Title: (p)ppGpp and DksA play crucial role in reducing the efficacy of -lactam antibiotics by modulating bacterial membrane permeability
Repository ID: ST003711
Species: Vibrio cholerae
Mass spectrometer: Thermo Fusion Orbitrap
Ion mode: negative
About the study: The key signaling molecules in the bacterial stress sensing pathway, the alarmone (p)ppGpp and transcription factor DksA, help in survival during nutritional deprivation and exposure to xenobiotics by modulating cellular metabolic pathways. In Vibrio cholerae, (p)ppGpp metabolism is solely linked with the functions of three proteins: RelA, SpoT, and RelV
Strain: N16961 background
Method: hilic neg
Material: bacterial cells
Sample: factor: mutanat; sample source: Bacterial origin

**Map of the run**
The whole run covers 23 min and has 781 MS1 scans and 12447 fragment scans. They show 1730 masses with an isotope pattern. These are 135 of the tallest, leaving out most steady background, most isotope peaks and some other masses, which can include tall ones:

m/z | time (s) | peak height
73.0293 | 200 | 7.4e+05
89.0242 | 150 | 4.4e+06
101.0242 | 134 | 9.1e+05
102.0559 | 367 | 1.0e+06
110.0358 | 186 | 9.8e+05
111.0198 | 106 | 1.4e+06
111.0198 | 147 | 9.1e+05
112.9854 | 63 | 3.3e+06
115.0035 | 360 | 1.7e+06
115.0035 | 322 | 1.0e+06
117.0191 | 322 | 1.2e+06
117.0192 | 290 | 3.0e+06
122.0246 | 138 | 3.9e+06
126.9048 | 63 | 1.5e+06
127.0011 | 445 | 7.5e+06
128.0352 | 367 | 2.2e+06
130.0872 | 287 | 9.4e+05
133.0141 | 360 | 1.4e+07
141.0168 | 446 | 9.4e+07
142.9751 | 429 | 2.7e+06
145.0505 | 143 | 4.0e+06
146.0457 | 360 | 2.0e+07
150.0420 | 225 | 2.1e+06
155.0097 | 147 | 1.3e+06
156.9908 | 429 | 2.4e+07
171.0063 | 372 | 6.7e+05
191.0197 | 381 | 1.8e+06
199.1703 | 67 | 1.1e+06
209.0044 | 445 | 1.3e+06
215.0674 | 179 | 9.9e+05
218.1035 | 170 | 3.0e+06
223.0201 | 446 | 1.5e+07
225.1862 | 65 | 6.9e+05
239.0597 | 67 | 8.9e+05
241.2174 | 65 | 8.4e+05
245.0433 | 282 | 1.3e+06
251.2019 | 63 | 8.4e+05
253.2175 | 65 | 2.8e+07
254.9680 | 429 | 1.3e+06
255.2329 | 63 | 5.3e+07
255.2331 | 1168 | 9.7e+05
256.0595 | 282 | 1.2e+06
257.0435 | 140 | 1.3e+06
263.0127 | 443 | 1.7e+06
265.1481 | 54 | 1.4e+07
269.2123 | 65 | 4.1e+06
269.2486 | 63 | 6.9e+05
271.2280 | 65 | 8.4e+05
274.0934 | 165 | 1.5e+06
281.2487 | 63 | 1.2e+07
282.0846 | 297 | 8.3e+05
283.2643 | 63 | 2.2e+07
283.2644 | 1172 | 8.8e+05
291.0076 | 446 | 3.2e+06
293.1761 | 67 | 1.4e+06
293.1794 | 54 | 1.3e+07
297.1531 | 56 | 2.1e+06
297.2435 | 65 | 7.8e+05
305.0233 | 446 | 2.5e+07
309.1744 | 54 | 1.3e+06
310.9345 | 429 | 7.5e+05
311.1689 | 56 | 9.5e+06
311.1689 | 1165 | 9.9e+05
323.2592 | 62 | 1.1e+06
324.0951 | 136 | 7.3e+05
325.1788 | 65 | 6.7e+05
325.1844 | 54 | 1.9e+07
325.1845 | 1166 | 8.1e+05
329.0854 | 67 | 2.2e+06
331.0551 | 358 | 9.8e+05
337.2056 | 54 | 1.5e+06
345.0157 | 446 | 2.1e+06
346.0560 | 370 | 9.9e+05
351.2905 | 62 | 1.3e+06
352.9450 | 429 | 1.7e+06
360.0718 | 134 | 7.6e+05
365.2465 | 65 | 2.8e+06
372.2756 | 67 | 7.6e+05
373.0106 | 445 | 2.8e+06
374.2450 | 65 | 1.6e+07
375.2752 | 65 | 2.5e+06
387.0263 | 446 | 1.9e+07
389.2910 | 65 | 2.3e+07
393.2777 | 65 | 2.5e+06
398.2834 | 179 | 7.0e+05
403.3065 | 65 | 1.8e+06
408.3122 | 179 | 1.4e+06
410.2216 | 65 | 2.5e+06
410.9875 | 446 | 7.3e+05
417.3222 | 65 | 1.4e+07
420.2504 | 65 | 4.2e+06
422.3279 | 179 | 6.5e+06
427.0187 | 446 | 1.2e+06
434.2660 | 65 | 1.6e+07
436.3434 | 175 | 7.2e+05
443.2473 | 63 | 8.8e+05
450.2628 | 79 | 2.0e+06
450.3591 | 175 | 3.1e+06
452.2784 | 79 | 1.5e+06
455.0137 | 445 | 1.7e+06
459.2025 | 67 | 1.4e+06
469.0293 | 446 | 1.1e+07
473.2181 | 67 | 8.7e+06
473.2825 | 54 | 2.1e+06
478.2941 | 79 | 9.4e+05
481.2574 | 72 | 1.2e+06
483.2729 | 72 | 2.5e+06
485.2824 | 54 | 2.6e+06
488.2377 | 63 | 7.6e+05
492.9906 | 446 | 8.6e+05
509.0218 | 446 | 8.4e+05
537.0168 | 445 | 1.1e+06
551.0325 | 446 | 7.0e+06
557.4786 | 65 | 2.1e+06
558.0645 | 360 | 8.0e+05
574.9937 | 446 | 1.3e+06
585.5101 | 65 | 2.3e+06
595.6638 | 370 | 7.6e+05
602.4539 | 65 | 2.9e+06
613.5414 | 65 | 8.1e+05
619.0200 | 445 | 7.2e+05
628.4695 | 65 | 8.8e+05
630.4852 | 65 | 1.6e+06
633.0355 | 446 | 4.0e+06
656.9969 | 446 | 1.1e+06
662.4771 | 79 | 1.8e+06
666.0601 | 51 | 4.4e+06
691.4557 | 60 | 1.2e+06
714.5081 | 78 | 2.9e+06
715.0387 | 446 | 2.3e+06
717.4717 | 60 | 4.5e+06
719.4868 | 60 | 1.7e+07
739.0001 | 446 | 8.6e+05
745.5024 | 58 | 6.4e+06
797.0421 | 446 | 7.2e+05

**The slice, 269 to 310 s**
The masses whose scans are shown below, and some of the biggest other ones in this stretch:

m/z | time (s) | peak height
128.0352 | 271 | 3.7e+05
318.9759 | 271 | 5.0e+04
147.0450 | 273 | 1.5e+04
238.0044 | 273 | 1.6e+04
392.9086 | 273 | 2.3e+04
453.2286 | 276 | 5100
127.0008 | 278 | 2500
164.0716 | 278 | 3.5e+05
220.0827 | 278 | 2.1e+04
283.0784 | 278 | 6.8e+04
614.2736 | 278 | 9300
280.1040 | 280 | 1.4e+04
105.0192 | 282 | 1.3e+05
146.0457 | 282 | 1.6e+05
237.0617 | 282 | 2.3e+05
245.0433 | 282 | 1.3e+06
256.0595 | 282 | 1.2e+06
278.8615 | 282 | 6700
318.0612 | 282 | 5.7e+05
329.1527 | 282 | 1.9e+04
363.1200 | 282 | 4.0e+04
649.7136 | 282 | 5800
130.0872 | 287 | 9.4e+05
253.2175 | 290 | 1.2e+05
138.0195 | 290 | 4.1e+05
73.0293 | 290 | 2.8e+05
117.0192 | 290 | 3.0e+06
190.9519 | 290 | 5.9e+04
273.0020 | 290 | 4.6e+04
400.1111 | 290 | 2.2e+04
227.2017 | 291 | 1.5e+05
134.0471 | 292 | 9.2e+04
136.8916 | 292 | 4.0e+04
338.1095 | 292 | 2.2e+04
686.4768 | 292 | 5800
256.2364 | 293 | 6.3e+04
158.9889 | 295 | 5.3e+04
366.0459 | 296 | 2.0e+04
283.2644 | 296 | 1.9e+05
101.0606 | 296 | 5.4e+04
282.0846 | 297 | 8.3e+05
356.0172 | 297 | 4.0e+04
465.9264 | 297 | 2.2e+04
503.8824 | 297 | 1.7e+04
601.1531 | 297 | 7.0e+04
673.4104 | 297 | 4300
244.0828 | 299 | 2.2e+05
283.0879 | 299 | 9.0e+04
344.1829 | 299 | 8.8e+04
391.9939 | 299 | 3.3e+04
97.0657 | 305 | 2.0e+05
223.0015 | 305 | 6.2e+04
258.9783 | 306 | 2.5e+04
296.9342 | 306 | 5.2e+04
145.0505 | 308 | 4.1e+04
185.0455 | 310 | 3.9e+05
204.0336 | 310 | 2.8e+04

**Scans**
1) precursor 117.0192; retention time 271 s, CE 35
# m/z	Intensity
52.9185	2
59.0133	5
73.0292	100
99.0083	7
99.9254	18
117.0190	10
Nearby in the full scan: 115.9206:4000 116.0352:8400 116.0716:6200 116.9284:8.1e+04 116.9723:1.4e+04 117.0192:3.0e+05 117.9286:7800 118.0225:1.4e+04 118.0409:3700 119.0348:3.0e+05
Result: [M-H]- of C4H6O4, probably Succinic acid, O=C(O)CCC(=O)O. Confidence 0.75.
Candidates for C4H6O4 [M-H]-, with the chance of each: Succinic acid, O=C(O)CCC(=O)O: 75% | not listed: 25%
Annotated peaks: 59.0133 = C2H3O2- acetate or sugar cross-ring ion | 73.0292 = C3H5O2- (CO2 lost) | 99.0083 = C4H3O3- (H2O lost) | 117.0190 = C4H5O4- (precursor)

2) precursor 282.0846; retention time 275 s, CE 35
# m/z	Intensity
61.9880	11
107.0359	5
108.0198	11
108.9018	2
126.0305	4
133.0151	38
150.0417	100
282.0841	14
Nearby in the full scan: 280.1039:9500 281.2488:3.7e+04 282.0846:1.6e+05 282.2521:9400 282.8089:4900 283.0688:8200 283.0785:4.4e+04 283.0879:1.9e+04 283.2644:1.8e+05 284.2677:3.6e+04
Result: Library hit: Guanosine; C10H13N5O5; [M-H]-; Nc1nc(=O)c2ncn(C3OC(CO)C(O)C3O)c2[nH]1.
Annotated peaks: 107.0359 = C4H3N4- (C6H9NO5 lost) | 108.0198 = C4H2N3O- (C6H10N2O4 lost) | 126.0305 = C4H4N3O2- (C6H8N2O3 lost) | 150.0417 = C5H4N5O- (*n1cnc2c(=O)nc(N)[nH]c21) | 282.0841 = C10H12N5O5- (precursor)

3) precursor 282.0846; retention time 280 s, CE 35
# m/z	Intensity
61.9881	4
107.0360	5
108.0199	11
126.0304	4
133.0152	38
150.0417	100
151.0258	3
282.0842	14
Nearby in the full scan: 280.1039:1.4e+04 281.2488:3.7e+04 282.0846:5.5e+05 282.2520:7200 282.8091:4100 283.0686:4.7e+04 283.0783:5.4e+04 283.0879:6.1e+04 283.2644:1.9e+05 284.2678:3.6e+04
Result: Neutral formula C10H13N5O5 ([M-H]-); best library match Guanosine, SMILES Nc1nc(=O)c2ncn(C3OC(CO)C(O)C3O)c2[nH]1.
Annotated peaks: 107.0360 = C4H3N4- (C6H9NO5 lost) | 108.0199 = C4H2N3O- (C6H10N2O4 lost) | 126.0304 = C4H4N3O2- (C6H8N2O3 lost) | 150.0417 = C5H4N5O- (*n1cnc2c(=O)nc(N)[nH]c21) | 282.0842 = C10H12N5O5- (precursor)

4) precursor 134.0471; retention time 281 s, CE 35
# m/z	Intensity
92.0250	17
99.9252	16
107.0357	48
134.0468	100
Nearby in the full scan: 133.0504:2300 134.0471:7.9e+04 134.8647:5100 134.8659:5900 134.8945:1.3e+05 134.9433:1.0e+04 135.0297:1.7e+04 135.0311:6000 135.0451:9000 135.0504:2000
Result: Likely formula C5H5N5 ([M-H]-, ion C5H4N5-). Confidence 0.98.
Candidates for C5H5N5 [M-H]-, with the chance of each: Adenine, Nc1nc[nH]c2ncnc1-2: 42% | 2-Aminopurine, Nc1ncc2[nH]cnc2n1: 5% | not listed: 53%
Annotated peaks: 92.0250 = C4H2N3- (CH2N2 lost) | 107.0357 = C4H3N4- (HCN lost) | 134.0468 = C5H4N5- (precursor)

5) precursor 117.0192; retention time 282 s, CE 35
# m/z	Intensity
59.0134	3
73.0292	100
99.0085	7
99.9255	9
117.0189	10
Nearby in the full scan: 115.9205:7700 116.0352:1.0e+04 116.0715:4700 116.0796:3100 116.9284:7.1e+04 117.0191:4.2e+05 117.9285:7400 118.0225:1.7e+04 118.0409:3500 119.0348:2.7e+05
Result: The ion is C4H5O4-. Confidence 1.00.
Annotated peaks: 73.0292 = C3H5O2- (CO2 lost) | 99.0085 = C4H3O3- (H2O lost) | 117.0189 = C4H5O4- (precursor)

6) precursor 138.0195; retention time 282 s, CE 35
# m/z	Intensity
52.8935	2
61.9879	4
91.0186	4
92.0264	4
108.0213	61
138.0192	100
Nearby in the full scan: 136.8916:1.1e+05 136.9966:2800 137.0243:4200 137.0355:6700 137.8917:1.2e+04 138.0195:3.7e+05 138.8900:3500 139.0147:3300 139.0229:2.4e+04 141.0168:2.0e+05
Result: Likely formula C6H5NO3 ([M-H]-, ion C6H4NO3-).

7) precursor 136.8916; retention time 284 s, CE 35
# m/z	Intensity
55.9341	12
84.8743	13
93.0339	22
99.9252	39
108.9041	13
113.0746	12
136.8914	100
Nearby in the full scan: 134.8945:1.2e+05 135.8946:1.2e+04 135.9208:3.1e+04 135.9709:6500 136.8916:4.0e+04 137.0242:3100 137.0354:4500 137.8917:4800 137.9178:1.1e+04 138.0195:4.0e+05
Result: Reads as inorganic or metal-containing ion. Confidence 0.65.

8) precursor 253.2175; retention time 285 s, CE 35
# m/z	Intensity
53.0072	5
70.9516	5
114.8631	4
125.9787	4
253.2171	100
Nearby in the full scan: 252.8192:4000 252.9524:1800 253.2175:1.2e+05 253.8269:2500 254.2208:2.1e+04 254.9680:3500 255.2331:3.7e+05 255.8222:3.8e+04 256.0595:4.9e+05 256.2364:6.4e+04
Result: Ion formula probably C16H29O2-. This scan alone may not settle the call.

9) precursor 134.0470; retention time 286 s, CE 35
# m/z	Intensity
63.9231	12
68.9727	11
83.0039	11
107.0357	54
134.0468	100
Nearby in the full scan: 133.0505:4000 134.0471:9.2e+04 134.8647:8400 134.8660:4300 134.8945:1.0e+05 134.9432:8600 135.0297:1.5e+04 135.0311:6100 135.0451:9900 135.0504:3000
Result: [M-H]- of C5H5N5; best candidate, uncertain: Adenine, Nc1nc[nH]c2ncnc1-2. This scan alone may not settle the call. Confidence 0.64.
Candidates for C5H5N5 [M-H]-, with the chance of each: Adenine, Nc1nc[nH]c2ncnc1-2: 64% | 1,6-dihydroimidazo[4,5-e][1,2,4]triazepine, C1=NNC=Nc2nc[nH]c21: 9% | 2-Aminopurine, Nc1ncc2[nH]cnc2n1: 5% | 3H-imidazo[4,5-b]pyrazin-5-amine, Nc1cnc2nc[nH]c2n1: 3% | not listed: 19%
Annotated peaks: 107.0357 = C4H3N4- (HCN lost) | 134.0468 = C5H4N5- (precursor)

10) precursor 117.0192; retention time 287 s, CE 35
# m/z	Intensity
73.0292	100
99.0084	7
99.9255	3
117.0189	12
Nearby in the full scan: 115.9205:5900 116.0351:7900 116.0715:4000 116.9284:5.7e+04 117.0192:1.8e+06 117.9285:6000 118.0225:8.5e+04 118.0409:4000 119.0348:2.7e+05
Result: [M-H]- of C4H6O4, probably Succinic acid, O=C(O)CCC(=O)O. Confidence 0.72.
Candidates for C4H6O4 [M-H]-, with the chance of each: Succinic acid, O=C(O)CCC(=O)O: 72% | not listed: 28%
Annotated peaks: 73.0292 = C3H5O2- (CO2 lost) | 99.0084 = C4H3O3- (H2O lost) | 117.0189 = C4H5O4- (precursor)

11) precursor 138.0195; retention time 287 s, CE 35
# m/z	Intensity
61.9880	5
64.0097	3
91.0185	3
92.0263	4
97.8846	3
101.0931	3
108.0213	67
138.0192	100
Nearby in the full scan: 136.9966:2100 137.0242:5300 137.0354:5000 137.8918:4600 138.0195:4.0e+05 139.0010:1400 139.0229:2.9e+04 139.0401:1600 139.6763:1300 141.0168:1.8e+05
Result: Likely formula C6H5NO3 ([M-H]-, ion C6H4NO3-).

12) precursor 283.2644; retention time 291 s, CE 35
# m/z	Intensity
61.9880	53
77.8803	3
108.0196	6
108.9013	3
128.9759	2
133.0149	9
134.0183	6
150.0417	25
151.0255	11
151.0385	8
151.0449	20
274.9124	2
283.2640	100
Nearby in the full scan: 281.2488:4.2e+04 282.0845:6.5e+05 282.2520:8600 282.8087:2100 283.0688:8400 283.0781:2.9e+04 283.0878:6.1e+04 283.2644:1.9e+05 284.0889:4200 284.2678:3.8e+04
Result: The ion is C18H35O2-. Much of the strong signal is not assigned to this ion.

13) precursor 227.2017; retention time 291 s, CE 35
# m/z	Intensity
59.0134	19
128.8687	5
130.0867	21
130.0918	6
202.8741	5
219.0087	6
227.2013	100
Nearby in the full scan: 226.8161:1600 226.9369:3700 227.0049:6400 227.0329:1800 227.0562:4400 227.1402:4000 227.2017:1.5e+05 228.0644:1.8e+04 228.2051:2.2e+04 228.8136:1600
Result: Ion formula probably C14H27O2-.

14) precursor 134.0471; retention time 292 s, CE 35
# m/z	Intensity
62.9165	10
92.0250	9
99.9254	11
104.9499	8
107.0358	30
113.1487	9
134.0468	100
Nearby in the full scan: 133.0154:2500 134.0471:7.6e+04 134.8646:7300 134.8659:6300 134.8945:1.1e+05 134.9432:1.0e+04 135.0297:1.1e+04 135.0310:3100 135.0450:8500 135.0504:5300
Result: The ion is C5H4N5-. This scan alone may not settle the call.

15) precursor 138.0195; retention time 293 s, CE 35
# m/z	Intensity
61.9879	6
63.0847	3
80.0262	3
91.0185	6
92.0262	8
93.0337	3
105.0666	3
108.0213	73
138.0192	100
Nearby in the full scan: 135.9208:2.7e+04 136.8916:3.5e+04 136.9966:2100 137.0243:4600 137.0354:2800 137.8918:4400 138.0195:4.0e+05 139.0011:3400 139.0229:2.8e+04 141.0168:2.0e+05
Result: Likely formula C6H5NO3 ([M-H]-, ion C6H4NO3-).

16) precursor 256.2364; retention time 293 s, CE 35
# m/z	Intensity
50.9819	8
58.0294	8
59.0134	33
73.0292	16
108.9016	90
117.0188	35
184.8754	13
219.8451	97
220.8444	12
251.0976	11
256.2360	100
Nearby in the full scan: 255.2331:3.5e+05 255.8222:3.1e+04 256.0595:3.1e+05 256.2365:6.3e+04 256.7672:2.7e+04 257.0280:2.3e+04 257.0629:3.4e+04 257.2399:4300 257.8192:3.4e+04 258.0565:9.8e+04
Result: The ion is C16H31O2-. What was isolated is the M+1 isotope of that ion. The spectrum may be mixed.

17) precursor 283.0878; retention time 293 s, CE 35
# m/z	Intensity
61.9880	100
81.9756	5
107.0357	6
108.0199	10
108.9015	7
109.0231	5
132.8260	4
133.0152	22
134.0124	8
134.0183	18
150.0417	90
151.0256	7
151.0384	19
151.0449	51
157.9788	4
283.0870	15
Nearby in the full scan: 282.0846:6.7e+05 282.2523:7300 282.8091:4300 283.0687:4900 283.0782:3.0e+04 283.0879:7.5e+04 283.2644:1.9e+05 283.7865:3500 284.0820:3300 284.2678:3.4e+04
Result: The ion is C10H12N5O5-. What was isolated is the M+1 isotope of that ion. Confidence 0.97. The spectrum may be mixed.

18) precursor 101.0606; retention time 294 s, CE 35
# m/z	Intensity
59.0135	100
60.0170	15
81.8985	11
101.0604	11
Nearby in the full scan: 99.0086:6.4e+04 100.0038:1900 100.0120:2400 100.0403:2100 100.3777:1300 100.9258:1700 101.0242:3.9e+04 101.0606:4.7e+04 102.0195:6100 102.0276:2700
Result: The ion is C5H9O2-. This scan alone may not settle the call. Confidence 0.98.
Annotated peaks: 59.0135 = C2H3O2- (C3H6 lost) | 101.0604 = C5H9O2- (precursor)

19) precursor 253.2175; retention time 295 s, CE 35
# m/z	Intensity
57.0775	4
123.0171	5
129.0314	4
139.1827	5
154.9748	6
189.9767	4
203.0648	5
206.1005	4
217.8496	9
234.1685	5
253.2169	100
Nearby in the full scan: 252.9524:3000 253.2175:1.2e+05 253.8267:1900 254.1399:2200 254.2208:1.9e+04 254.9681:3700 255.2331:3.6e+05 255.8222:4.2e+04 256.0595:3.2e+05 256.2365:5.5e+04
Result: Ion formula probably C16H29O2-.

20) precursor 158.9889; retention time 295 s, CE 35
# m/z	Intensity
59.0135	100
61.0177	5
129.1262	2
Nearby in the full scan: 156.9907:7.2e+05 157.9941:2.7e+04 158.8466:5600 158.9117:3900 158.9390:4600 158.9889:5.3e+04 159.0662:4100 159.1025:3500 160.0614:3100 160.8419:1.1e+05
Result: Candidate ion formulas, none certain: C3H8ClO3S-, score 0.10. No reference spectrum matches.

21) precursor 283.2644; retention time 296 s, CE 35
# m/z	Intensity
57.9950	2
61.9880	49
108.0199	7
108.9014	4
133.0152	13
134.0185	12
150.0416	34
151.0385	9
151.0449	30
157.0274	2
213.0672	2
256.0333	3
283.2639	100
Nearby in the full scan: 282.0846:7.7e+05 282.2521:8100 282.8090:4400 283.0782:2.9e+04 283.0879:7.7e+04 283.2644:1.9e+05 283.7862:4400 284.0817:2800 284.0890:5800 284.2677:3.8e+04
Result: Ion formula probably C18H35O2-. Much of the strong signal is not assigned to this ion.

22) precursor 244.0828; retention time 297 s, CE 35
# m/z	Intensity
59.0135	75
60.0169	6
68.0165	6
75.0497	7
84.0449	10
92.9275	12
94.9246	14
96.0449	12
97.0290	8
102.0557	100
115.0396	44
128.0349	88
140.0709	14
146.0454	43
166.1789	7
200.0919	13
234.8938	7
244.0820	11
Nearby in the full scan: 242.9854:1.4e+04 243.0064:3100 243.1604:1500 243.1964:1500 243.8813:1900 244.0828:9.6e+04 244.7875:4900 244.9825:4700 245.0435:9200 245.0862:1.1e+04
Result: The ion is C10H14NO6-. Confidence 1.00.
Annotated peaks: 59.0135 = C2H3O2- (C8H11NO4 lost) | 84.0449 = C4H6NO- (C6H8O5 lost) | 96.0449 = C5H6NO- (C5H8O5 lost) | 97.0290 = C5H5O2- (C5H9NO4 lost) | 102.0557 = C4H8NO2- (C6H6O4 lost) | 115.0396 = C5H7O3- (C5H7NO3 lost) | 128.0349 = C5H6NO3- (C5H8O3 lost) | 140.0709 = C7H10NO2- (C3H4O4 lost) | 146.0454 = C5H8NO4- (C5H6O2 lost) | 200.0919 = C9H14NO4- (CO2 lost) | 244.0820 = C10H14NO6- (precursor)

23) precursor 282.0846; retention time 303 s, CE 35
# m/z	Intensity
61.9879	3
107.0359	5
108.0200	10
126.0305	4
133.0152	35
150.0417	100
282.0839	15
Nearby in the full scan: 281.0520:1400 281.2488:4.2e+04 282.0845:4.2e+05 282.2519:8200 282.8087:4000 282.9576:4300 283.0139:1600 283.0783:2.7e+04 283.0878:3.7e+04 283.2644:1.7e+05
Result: [M-H]-, C10H13N5O5, Nc1nc(=O)c2ncn(C3OC(CO)C(O)C3O)c2[nH]1, Guanosine [level 2].
Annotated peaks: 107.0359 = C4H3N4- (C6H9NO5 lost) | 108.0200 = C4H2N3O- (C6H10N2O4 lost) | 126.0305 = C4H4N3O2- (C6H8N2O3 lost) | 150.0417 = C5H4N5O- (*n1cnc2c(=O)nc(N)[nH]c21) | 282.0839 = C10H12N5O5- (precursor)

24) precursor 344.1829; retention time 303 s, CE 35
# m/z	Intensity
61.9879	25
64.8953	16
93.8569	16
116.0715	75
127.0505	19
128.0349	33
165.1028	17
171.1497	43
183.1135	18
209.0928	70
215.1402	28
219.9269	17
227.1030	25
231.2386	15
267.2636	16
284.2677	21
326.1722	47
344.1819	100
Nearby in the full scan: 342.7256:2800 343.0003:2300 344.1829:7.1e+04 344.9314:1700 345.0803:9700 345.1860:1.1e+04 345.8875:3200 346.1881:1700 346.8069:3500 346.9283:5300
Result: The ion is C15H26N3O6-. Confidence 1.00.
Annotated peaks: 116.0715 = C5H10NO2- | 127.0505 = C5H7N2O2- | 128.0349 = C5H6NO3- | 165.1028 = C9H13N2O- (C6H13NO5 lost) | 171.1497 = C9H19N2O- (C6H7NO5 lost) | 183.1135 = C9H15N2O2- (C6H11NO4 lost) | 209.0928 = C10H13N2O3- (C5H13NO3 lost) | 215.1402 = C10H19N2O3- (C5H7NO3 lost) | 227.1030 = C10H15N2O4- (C5H11NO2 lost) | 344.1819 = C15H26N3O6- (precursor)

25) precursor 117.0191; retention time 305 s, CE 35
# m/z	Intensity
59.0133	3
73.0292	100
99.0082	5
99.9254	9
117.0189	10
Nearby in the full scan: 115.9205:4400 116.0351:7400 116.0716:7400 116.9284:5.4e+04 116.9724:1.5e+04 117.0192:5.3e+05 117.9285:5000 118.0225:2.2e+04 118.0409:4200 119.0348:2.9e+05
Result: The ion is C4H5O4-. Confidence 1.00.
Annotated peaks: 73.0292 = C3H5O2- (CO2 lost) | 99.0082 = C4H3O3- (H2O lost) | 117.0189 = C4H5O4- (precursor)

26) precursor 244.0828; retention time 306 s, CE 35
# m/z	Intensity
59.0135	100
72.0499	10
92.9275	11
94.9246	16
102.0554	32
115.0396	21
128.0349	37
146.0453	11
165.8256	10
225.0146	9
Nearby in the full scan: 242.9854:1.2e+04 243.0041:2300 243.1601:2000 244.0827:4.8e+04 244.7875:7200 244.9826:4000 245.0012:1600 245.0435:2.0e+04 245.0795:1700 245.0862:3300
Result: The ion is C10H14NO6-. Confidence 1.00.
Annotated peaks: 59.0135 = C2H3O2- (C8H11NO4 lost) | 102.0554 = C4H8NO2- (C6H6O4 lost) | 115.0396 = C5H7O3- (C5H7NO3 lost) | 128.0349 = C5H6NO3- (C5H8O3 lost) | 146.0453 = C5H8NO4- (C5H6O2 lost)

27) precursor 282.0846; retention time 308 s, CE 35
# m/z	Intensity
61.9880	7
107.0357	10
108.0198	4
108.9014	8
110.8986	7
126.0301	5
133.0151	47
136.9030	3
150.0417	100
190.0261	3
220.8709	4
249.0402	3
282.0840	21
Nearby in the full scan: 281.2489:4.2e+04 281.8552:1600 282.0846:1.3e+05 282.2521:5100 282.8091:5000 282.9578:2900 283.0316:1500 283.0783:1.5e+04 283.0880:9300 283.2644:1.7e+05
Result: [M-H]- of Guanosine (C10H13N5O5); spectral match. Nc1nc(=O)c2ncn(C3OC(CO)C(O)C3O)c2[nH]1.
Annotated peaks: 108.0198 = C4H2N3O- (C6H10N2O4 lost) | 126.0301 = C4H4N3O2- (C6H8N2O3 lost) | 150.0417 = C5H4N5O- (*n1cnc2c(=O)nc(N)[nH]c21) | 282.0840 = C10H12N5O5- (precursor)

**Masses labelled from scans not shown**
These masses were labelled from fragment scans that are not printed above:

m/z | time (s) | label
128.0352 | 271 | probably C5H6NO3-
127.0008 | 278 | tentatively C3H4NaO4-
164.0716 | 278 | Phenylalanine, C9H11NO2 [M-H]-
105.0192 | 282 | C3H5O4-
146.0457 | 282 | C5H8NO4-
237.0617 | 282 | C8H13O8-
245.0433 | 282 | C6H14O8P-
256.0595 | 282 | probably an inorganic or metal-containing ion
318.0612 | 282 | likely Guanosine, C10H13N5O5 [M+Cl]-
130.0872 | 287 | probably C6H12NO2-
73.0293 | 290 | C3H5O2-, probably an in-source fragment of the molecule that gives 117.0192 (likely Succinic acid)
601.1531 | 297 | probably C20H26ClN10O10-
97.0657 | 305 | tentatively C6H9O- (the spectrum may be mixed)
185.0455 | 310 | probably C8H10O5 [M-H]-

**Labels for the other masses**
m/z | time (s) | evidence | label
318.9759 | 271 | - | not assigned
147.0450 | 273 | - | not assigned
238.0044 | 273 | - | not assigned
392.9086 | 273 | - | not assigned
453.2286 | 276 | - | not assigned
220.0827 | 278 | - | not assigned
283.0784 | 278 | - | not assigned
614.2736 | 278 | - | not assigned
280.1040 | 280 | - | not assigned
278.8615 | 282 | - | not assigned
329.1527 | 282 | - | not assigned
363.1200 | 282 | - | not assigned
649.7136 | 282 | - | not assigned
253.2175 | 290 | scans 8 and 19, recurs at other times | tentatively C16H29O2- (perhaps background, or a peak's tail)
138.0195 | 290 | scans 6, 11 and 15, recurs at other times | probably C6H5NO3 [M-H]- (perhaps background, or a peak's tail)
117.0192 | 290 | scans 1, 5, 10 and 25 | likely Succinic acid, C4H6O4 [M-H]-
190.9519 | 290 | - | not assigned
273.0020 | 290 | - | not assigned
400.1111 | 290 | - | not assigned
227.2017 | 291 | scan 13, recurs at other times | tentatively C14H27O2- (perhaps background, or a peak's tail)
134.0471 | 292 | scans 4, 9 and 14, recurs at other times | tentatively Adenine, C5H5N5 [M-H]- (perhaps background, or a peak's tail)
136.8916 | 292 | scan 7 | probably an inorganic or metal-containing ion
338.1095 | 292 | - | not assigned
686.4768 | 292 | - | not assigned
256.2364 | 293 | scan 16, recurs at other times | perhaps an isotope peak of C16H31O2- (perhaps background, or a peak's tail)
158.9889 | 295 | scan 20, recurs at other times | not assigned (perhaps background, or a peak's tail)
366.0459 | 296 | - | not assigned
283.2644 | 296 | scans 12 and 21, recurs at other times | probably C18H35O2- (the spectrum may be mixed) (perhaps background, or a peak's tail)
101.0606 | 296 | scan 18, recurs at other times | probably C5H9O2- (perhaps background, or a peak's tail)
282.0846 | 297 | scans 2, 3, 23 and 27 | putatively Guanosine, C10H13N5O5 [M-H]-
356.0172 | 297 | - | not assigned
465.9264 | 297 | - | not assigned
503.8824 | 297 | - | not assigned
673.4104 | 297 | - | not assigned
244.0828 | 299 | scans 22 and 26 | C10H14NO6-
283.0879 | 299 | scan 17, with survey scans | probably an isotope peak of 282.0846
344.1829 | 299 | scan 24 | C15H26N3O6-
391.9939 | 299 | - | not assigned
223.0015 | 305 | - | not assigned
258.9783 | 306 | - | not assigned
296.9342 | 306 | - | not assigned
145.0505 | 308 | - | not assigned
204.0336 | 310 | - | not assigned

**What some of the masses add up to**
- At 290 s, 2 masses probably come from one molecule, likely Succinic acid (C4H6O4): 117.0192 [M-H]- and 73.0293 fragment.